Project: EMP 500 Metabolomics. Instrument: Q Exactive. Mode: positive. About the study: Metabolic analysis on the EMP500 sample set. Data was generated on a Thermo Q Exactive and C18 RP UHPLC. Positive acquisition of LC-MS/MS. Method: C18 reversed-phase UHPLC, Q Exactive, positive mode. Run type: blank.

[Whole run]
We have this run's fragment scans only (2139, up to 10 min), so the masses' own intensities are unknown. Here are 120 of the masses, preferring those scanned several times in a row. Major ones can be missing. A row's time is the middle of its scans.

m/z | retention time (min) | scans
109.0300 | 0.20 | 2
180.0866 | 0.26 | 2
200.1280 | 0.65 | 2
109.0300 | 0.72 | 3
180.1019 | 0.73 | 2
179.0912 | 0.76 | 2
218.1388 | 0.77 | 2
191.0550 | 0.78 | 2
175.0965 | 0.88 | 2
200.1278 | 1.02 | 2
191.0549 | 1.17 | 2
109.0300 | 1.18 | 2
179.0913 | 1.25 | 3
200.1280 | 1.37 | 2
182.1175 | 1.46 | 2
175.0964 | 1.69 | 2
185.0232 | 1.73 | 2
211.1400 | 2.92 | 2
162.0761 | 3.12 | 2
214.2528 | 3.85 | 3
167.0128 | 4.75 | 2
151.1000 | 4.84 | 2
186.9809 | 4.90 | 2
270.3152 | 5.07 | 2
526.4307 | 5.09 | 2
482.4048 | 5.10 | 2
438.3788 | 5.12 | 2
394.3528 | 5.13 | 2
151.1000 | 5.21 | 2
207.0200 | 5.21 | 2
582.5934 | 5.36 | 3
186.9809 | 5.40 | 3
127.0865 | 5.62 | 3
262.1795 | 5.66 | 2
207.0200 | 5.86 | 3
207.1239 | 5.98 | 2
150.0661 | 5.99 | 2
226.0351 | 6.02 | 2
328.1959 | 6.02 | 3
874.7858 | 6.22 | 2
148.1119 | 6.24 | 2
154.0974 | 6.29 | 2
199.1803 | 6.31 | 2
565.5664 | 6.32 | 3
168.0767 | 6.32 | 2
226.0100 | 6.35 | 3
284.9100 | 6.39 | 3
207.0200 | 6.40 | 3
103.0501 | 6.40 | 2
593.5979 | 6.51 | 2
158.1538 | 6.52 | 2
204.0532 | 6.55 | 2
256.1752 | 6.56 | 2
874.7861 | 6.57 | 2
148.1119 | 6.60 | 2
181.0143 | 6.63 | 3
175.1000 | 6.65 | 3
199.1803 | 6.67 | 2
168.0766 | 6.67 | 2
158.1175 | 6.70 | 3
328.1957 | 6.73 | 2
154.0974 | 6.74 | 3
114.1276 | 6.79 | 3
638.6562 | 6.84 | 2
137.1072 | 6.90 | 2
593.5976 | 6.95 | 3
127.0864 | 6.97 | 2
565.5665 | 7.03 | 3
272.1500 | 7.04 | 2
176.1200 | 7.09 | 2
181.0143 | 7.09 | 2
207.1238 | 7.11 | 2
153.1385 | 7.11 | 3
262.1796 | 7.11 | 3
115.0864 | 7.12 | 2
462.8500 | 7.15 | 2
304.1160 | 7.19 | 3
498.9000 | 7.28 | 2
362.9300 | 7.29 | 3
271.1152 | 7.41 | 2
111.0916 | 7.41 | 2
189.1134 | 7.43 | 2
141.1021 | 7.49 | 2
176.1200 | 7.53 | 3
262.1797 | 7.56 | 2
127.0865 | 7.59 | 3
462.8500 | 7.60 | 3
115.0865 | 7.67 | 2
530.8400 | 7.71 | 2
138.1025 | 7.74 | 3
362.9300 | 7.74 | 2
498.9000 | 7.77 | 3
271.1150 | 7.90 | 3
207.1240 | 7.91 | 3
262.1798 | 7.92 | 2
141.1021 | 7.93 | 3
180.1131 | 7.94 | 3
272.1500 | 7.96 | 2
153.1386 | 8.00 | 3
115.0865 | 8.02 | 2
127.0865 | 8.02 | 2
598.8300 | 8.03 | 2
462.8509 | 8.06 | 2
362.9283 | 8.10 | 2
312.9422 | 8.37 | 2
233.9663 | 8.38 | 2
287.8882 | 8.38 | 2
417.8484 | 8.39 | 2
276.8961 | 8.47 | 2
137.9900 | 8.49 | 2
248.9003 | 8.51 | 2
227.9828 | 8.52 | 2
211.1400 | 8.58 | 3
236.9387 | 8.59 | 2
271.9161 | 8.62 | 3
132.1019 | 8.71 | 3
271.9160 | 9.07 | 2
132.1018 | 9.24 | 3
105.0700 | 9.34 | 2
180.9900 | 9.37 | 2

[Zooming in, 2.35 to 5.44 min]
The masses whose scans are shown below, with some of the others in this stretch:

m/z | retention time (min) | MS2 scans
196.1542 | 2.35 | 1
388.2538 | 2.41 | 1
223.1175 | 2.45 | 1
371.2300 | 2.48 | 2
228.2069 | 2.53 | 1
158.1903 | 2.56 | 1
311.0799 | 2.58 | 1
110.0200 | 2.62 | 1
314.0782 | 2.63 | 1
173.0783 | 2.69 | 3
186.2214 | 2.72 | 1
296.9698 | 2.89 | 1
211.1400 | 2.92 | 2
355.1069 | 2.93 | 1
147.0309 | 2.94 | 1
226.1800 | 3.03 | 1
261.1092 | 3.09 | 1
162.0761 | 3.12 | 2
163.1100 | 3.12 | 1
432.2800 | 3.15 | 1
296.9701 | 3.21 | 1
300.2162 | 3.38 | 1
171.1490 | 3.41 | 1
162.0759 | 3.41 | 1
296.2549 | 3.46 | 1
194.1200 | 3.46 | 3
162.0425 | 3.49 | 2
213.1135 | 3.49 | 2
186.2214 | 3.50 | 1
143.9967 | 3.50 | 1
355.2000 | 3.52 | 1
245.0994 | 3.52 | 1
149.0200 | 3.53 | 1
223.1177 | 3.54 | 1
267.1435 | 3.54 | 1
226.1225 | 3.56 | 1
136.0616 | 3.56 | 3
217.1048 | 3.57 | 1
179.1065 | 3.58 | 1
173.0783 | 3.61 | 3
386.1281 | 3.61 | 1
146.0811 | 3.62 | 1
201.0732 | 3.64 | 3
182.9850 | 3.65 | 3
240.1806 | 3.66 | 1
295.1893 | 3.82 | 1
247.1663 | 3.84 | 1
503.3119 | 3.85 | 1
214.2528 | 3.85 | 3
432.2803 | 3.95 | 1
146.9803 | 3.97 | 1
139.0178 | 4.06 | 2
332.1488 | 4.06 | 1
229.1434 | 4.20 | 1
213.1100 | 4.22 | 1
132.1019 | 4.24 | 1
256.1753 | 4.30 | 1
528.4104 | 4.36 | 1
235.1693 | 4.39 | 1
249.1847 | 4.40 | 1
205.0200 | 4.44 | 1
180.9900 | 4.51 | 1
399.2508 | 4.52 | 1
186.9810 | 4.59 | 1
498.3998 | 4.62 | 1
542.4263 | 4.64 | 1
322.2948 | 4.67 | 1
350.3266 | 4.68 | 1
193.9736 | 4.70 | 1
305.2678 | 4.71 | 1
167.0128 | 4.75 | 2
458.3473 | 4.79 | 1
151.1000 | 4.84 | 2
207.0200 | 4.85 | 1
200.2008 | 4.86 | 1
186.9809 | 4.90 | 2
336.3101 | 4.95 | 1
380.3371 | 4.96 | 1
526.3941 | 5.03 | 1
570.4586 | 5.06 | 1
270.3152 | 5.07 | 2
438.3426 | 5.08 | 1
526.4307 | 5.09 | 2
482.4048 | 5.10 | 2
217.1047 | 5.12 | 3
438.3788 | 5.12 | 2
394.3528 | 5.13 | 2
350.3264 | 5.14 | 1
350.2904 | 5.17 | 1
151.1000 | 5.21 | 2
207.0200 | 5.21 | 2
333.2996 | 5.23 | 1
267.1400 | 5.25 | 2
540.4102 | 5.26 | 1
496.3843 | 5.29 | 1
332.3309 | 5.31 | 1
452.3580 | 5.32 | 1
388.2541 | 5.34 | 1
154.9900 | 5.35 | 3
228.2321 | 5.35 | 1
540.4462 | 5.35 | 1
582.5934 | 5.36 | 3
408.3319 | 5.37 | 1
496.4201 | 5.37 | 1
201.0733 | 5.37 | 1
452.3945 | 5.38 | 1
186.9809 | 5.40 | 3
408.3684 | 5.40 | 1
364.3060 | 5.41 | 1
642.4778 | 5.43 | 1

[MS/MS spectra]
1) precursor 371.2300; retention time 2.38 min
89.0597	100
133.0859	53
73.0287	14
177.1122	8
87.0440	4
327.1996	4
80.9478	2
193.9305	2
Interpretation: Likely Octaethylene glycol, OCCOCCOCCOCCOCCOCCOCCOCCO or a close isomer (C16H34O9, [M+H]+).
Candidates for C16H34O9 [M+H]+, with the chance of each: Octaethylene glycol, OCCOCCOCCOCCOCCOCCOCCOCCO, p=0.46; none of these, p=0.54

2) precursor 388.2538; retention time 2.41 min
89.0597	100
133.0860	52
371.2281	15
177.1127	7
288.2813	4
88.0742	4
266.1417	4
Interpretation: Likely Octaethylene glycol, OCCOCCOCCOCCOCCOCCOCCOCCO (C16H34O9, [M+NH4]+).
Candidates for C16H34O9 [M+NH4]+, with the chance of each: Octaethylene glycol, OCCOCCOCCOCCOCCOCCOCCOCCO, p=0.89; none of these, p=0.11

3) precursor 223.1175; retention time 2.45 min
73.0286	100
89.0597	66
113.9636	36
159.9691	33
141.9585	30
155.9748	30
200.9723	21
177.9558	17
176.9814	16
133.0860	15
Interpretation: C9H19O6+; most likely C9H18O6 as [M+H]+. No structure assigned. Much of the strong signal is not assigned to this ion.

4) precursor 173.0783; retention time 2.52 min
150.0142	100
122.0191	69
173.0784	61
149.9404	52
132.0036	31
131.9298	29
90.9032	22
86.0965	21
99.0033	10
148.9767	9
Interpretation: No confident match or formula.

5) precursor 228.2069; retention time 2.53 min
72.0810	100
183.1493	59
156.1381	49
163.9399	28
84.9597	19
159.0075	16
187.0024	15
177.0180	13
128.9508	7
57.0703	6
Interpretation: Tentative composition C12H26N3O+.

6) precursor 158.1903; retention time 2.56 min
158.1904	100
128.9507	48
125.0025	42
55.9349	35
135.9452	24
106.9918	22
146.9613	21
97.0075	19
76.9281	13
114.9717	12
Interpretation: Tentative composition C10H24N+. The call may need more than this one scan. Much of the strong signal is not assigned to this ion.

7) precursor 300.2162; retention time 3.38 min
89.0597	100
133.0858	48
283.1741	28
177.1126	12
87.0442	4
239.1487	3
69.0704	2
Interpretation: C16H30NO4+; most likely C16H26O4 as [M+NH4]+. No structure assigned. This scan alone may not settle the call.

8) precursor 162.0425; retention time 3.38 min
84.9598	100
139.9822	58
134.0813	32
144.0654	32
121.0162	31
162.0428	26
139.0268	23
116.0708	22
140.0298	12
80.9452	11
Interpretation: No confident match or formula.

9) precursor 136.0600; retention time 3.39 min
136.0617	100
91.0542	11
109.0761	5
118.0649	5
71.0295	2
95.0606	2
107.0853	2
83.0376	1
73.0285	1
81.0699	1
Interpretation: Fragments with one fitting formula: 73.0285 C3H5O2+.

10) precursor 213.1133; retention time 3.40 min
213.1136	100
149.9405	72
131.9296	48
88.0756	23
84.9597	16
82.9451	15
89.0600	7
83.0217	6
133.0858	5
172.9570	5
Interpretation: Reads as inorganic or metal-containing ion.

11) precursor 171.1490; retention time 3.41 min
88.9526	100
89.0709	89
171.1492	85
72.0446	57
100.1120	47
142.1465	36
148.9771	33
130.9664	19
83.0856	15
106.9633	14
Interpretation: Assigned ions: 100.1120 C6H14N+, 89.0709 C3H9N2O+, 83.0856 C6H11+, 72.0446 C3H6NO+. C9H19N2O+; most likely C9H18N2O as [M+H]+. No structure assigned.
Candidates for C9H18N2O [M+H]+, with the chance of each: 3-Cyclohexyl-1,1-dimethylurea, CN(C)C(=O)NC1CCCCC1, p=0.33; 1-Cyclohexyl-3-ethylurea, CCNC(=O)NC1CCCCC1, p=0.04; none of these, p=0.63

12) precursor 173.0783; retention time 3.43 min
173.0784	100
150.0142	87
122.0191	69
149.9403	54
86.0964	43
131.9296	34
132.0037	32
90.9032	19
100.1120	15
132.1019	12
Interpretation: Not annotated.

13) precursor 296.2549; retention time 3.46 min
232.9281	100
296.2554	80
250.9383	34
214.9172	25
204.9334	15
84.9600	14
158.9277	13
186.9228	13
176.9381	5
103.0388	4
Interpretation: Reads as inorganic or metal-containing ion.

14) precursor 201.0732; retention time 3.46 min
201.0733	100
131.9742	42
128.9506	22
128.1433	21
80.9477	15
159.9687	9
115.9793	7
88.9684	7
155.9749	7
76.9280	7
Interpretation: Reads as inorganic or metal-containing ion.

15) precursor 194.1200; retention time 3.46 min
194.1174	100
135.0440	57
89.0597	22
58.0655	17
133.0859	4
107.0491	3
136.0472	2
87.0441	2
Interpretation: C11H16NO2+; most likely C11H15NO2 as [M+H]+. No structure assigned.
Candidates for C11H15NO2 [M+H]+, with the chance of each: Butyl 4-aminobenzoate, CCCCOC(=O)c1ccc(N)cc1, p=0.20; pentyl pyridine-4-carboxylate, CCCCCOC(=O)c1ccncc1, p=0.04; none of these, p=0.76

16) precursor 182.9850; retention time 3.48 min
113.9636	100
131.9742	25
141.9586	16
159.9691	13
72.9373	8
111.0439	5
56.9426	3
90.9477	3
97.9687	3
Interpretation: Reads as inorganic or metal-containing ion.

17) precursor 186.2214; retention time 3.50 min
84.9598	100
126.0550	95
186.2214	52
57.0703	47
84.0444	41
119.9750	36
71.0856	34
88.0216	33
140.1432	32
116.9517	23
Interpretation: Ion formula C12H28N+; adduct and structure open. This scan alone may not settle the call. Much of the strong signal is not assigned to this ion.

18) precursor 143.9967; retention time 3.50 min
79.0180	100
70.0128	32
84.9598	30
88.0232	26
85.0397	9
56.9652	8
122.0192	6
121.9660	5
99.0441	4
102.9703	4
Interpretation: Fragments with one fitting formula: 79.0180 C5H3O+.

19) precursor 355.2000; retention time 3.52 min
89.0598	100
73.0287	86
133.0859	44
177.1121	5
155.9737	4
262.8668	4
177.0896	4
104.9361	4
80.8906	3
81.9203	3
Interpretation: Candidate ion formulas, none certain: C17H33NaO4P+ 0.11. Fragments with one fitting formula: 89.0598 C4H9O2+, 73.0287 C3H5O2+.

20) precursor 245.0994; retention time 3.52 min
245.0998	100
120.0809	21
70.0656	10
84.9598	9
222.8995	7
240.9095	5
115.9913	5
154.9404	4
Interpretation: Fragments with one fitting formula: 120.0809 C8H10N+, 70.0656 C4H8N+.

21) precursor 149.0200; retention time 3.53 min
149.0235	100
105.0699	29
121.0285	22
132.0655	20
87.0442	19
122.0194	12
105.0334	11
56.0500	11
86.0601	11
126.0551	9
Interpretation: Unknown.

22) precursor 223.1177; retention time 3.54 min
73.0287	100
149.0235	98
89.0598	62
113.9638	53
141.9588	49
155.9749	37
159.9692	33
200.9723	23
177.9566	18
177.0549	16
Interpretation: Fragment formulas: 89.0598 C4H9O2+, 73.0287 C3H5O2+. C9H19O6+; most likely C9H18O6 as [M+H]+. No structure assigned. Much of the strong signal is not assigned to this ion.

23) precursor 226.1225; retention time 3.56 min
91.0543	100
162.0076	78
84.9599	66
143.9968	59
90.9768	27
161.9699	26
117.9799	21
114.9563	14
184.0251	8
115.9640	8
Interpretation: Tentative composition C15H16NO+. Much of the strong signal is not assigned to this ion.

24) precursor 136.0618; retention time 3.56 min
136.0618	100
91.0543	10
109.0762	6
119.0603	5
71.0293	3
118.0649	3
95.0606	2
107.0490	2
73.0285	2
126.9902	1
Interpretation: Tentative composition C5H6N5+.

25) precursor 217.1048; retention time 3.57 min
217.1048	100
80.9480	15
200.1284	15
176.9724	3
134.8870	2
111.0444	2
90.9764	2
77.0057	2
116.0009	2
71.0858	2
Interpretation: Reads as inorganic or metal-containing ion. This scan alone may not settle the call.

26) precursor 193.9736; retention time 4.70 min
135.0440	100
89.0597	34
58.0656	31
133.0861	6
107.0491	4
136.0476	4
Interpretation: Not annotated.

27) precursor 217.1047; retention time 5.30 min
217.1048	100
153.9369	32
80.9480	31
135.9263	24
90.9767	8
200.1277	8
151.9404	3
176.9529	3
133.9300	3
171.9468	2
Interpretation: Reads as inorganic or metal-containing ion.

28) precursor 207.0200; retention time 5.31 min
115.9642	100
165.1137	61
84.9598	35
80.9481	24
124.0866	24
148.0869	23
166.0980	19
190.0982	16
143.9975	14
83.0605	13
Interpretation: No annotation.

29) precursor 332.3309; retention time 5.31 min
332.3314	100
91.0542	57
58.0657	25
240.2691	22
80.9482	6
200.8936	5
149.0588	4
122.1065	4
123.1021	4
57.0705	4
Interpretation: Likely Benzyl-dimethyl-tetradecylammonium, CCCCCCCCCCCCCC[N+](C)(C)Cc1ccccc1 or a close isomer (C23H42N, [M]+).

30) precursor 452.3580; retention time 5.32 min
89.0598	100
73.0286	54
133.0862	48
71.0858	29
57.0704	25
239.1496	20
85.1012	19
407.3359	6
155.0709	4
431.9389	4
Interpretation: C23H50NO7+; most likely C23H46O7 as [M+NH4]+. No structure assigned. Class: Carboxylic acids and derivatives.
Candidates for C23H46O7 [M+NH4]+, with the chance of each: CCCCCCCCCCCCOCCOCCOCCOCCOCCOC=O (in silico), p=0.09; C=CCCCCCCCCCOCCOCCOCCOCCOCCOCCO, p=0.07; none of these, p=0.84

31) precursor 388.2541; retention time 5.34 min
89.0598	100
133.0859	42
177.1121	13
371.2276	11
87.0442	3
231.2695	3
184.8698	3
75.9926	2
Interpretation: Likely Octaethylene glycol, OCCOCCOCCOCCOCCOCCOCCOCCO (C16H34O9, [M+NH4]+).
Candidates for C16H34O9 [M+NH4]+, with the chance of each: Octaethylene glycol, OCCOCCOCCOCCOCCOCCOCCOCCO, p=0.79; none of these, p=0.21

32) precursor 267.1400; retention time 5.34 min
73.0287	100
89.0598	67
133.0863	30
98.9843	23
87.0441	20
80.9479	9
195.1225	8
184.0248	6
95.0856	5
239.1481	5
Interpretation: Fragments with one fitting formula: 95.0856 C7H11+, 89.0598 C4H9O2+, 87.0441 C4H7O2+, 73.0287 C3H5O2+.

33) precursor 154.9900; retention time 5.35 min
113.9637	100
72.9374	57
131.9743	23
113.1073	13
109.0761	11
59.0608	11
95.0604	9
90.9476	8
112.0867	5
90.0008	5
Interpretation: Reads as inorganic or metal-containing ion.

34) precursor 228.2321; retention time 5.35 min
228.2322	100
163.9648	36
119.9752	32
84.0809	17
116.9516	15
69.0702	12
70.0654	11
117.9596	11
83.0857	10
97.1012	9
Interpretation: Assigned product ions: 84.0809 C5H10N+, 70.0654 C4H8N+, 69.0702 C5H9+. C14H30NO+; most likely C14H29NO as [M+H]+. No structure assigned.

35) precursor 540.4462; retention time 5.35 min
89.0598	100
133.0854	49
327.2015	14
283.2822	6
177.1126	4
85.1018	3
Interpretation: Tentatively CCCCCCCCCCCCCCOCCOCCOCCOCCOCCOCCOCCO or a related isomer (C28H58O8, [M+NH4]+).

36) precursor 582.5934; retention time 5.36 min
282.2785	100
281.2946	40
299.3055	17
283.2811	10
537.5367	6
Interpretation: C36H76N3O2+; most likely C36H72N2O2 as [M+NH4]+. No structure assigned.
Candidates for C36H72N2O2 [M+NH4]+, with the chance of each: N-[2-(hexadecanoylamino)ethyl]octadecanamide, CCCCCCCCCCCCCCCCCC(=O)NCCNC(=O)CCCCCCCCCCCCCCC, p=0.58; none of these, p=0.42

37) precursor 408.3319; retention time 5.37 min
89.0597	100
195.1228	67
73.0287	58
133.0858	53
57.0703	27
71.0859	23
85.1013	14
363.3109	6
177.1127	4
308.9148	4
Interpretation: Fragment formulas: 363.3109 C20H43O5+, 195.1228 C8H19O5+, 85.1013 C6H13+, 73.0287 C3H5O2+, 71.0859 C5H11+, 57.0703 C4H9+. Likely 2-[2-[2-(2-dodecoxyethoxy)ethoxy]ethoxy]ethyl formate, CCCCCCCCCCCCOCCOCCOCCOCCOC=O or a close isomer (C21H42O6, [M+NH4]+). Class: Carboxylic acids and derivatives.

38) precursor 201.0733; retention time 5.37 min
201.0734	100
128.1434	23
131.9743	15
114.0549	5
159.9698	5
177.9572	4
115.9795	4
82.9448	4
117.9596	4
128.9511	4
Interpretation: Reads as inorganic or metal-containing ion. This scan alone may not settle the call.

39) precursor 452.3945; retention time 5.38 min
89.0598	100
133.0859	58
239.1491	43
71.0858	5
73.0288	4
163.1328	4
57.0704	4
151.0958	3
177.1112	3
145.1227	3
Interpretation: Likely CCCCCCCCCCCCCCOCCOCCOCCOCCOCCO or a close isomer (C24H50O6, [M+NH4]+).

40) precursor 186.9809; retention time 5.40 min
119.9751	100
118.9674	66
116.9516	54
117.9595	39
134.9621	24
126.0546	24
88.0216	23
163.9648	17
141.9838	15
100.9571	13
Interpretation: Reads as inorganic or metal-containing ion.

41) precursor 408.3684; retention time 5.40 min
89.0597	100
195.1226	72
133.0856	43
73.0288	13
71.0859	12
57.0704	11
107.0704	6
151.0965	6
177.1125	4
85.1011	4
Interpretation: Tentatively 2-[2-[2-(2-tetradecoxyethoxy)ethoxy]ethoxy]ethanol, CCCCCCCCCCCCCCOCCOCCOCCOCCO or a related isomer (C22H46O5, [M+NH4]+).

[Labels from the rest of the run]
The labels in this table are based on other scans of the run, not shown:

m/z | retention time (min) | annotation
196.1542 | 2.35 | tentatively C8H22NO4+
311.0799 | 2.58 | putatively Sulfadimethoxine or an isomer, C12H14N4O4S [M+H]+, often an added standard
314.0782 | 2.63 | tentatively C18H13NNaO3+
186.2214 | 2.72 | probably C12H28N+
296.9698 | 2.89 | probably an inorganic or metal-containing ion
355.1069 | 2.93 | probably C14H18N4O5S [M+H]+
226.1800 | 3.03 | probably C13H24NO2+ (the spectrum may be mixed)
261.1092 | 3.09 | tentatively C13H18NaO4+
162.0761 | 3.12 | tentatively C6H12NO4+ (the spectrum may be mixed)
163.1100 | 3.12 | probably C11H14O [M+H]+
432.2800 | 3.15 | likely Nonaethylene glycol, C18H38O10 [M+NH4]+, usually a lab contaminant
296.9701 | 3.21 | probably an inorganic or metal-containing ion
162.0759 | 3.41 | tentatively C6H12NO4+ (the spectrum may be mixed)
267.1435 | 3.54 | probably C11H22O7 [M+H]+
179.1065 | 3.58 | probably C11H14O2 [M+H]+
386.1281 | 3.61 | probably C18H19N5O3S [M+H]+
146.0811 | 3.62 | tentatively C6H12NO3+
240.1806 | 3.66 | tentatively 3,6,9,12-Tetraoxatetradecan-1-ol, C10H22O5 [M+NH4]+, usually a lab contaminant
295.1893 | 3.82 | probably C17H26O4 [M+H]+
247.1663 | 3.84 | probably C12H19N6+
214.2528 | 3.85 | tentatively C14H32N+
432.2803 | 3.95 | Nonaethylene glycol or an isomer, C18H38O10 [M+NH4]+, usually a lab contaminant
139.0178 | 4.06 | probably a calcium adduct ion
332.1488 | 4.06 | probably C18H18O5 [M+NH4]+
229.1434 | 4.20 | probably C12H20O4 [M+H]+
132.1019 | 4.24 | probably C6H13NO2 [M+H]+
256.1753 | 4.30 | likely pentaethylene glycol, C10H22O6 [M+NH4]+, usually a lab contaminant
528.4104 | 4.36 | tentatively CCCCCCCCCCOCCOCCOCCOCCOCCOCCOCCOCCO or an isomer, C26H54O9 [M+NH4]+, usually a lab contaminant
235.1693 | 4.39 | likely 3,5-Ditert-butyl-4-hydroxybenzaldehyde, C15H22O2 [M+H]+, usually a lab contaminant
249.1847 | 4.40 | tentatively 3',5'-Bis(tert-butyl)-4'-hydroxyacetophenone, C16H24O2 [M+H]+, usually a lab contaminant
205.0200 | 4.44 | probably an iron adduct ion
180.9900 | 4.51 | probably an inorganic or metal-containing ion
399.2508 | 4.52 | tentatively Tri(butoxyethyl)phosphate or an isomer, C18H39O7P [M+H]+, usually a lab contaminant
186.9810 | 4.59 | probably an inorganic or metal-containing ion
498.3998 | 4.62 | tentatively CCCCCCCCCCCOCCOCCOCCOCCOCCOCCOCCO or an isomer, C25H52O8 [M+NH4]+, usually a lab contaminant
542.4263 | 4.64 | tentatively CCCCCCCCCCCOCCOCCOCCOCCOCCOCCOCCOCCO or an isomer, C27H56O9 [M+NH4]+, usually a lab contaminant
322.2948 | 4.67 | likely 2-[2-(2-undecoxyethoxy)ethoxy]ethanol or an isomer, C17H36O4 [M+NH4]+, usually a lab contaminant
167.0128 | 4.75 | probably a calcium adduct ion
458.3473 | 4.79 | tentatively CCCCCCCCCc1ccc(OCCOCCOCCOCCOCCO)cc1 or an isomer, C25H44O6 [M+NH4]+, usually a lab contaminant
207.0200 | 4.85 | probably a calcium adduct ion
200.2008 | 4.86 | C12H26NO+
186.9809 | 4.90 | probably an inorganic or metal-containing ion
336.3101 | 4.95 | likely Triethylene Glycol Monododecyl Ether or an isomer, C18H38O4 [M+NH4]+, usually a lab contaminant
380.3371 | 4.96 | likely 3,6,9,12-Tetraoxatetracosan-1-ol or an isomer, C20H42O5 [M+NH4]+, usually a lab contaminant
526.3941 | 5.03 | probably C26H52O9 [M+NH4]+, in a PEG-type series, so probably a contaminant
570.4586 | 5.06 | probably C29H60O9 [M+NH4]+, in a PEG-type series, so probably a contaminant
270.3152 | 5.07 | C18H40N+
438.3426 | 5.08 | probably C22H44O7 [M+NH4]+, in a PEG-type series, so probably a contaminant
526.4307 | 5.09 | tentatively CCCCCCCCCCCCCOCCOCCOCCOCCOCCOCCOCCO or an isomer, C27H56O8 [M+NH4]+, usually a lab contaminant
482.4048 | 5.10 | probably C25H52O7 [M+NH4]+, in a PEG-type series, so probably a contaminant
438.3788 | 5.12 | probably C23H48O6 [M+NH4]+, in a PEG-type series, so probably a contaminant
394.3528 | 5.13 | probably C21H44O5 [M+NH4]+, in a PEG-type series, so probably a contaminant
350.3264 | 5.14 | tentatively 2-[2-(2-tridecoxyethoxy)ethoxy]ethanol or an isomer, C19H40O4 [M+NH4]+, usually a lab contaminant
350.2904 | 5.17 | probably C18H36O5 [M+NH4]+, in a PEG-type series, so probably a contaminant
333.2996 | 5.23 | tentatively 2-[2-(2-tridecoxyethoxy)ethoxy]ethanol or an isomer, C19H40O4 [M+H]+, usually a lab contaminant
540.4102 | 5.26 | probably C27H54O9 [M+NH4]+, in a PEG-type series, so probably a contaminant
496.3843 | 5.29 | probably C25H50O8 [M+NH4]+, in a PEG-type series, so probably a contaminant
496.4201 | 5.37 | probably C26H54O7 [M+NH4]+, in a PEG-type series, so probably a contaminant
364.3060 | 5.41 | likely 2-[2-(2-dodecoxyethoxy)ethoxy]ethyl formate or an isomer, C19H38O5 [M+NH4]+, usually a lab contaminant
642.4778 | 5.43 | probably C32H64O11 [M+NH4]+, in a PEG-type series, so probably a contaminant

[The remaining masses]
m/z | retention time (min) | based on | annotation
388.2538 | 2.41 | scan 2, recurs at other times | likely Octaethylene glycol, C16H34O9 [M+NH4]+, usually a lab contaminant (perhaps background, or a peak's tail)
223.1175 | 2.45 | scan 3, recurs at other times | probably C9H18O6 [M+H]+ (the spectrum may be mixed) (perhaps background, or a peak's tail)
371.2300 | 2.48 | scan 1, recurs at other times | likely Octaethylene glycol or an isomer, C16H34O9 [M+H]+, usually a lab contaminant (perhaps background, or a peak's tail)
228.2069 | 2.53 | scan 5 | tentatively C12H26N3O+
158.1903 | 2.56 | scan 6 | tentatively C10H24N+ (the spectrum may be mixed)
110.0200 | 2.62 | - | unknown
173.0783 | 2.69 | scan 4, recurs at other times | unknown (perhaps background, or a peak's tail)
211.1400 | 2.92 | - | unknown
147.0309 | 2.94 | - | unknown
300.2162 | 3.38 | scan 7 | probably C16H26O4 [M+NH4]+
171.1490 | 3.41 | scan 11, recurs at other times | probably C9H18N2O [M+H]+ (perhaps background, or a peak's tail)
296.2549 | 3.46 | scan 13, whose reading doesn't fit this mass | unknown
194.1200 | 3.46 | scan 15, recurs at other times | probably C11H15NO2 [M+H]+ (perhaps background, or a peak's tail)
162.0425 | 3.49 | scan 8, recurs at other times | unknown (perhaps background, or a peak's tail)
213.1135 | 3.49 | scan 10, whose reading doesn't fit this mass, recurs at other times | unknown (perhaps background, or a peak's tail)
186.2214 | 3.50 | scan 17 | probably C12H28N+ (the spectrum may be mixed)
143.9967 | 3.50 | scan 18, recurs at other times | unknown (perhaps background, or a peak's tail)
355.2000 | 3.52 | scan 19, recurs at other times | unknown (perhaps background, or a peak's tail)
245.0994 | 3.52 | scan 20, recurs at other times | unknown (perhaps background, or a peak's tail)
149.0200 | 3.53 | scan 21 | unknown
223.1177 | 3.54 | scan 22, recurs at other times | probably C9H18O6 [M+H]+ (the spectrum may be mixed) (perhaps background, or a peak's tail)
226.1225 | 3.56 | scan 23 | tentatively C15H16NO+ (the spectrum may be mixed)
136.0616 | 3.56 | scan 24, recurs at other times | tentatively C5H6N5+ (perhaps background, or a peak's tail)
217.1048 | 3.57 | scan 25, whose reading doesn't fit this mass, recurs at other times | unknown (perhaps background, or a peak's tail)
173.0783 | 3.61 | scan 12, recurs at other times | unknown (perhaps background, or a peak's tail)
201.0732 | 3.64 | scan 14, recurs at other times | probably an inorganic or metal-containing ion (perhaps background, or a peak's tail)
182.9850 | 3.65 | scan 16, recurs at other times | probably an inorganic or metal-containing ion (perhaps background, or a peak's tail)
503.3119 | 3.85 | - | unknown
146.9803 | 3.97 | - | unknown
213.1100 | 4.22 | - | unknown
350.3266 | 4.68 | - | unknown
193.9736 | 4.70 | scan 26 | unknown
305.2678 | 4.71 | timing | probably [M+H]+ of the molecule that gives 322.2948 (likely 2-[2-(2-undecoxyethoxy)ethoxy]ethanol or an isomer), usually a lab contaminant
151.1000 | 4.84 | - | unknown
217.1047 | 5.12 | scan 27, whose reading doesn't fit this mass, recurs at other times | unknown (perhaps background, or a peak's tail)
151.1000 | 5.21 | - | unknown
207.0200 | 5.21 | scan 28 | unknown
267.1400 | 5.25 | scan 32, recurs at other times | unknown (perhaps background, or a peak's tail)
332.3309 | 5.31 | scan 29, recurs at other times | likely Benzyl-dimethyl-tetradecylammonium or an isomer, C23H42N [M]+, usually a lab contaminant (perhaps background, or a peak's tail)
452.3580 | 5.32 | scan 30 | probably C23H46O7 [M+NH4]+, in a PEG-type series, so probably a contaminant
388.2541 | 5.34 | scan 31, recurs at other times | likely Octaethylene glycol, C16H34O9 [M+NH4]+, usually a lab contaminant (perhaps background, or a peak's tail)
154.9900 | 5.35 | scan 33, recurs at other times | probably an inorganic or metal-containing ion (perhaps background, or a peak's tail)
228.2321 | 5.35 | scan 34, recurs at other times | probably C14H29NO [M+H]+ (perhaps background, or a peak's tail)
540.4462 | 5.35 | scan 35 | tentatively CCCCCCCCCCCCCCOCCOCCOCCOCCOCCOCCOCCO or an isomer, C28H58O8 [M+NH4]+, usually a lab contaminant
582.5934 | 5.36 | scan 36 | probably C36H72N2O2 [M+NH4]+
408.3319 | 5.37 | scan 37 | likely 2-[2-[2-(2-dodecoxyethoxy)ethoxy]ethoxy]ethyl formate or an isomer, C21H42O6 [M+NH4]+, usually a lab contaminant
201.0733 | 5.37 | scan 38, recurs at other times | probably an inorganic or metal-containing ion (perhaps background, or a peak's tail)
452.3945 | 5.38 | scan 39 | likely CCCCCCCCCCCCCCOCCOCCOCCOCCOCCO or an isomer, C24H50O6 [M+NH4]+, usually a lab contaminant
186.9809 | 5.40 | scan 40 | probably an inorganic or metal-containing ion
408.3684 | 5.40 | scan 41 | tentatively 2-[2-[2-(2-tetradecoxyethoxy)ethoxy]ethoxy]ethanol or an isomer, C22H46O5 [M+NH4]+, usually a lab contaminant

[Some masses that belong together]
- At 4.67 min, 2 masses probably come from one molecule, likely 2-[2-(2-undecoxyethoxy)ethoxy]ethanol or an isomer (C17H36O4), usually a lab contaminant: 322.2948 [M+NH4]+ and 305.2678 [M+H]+.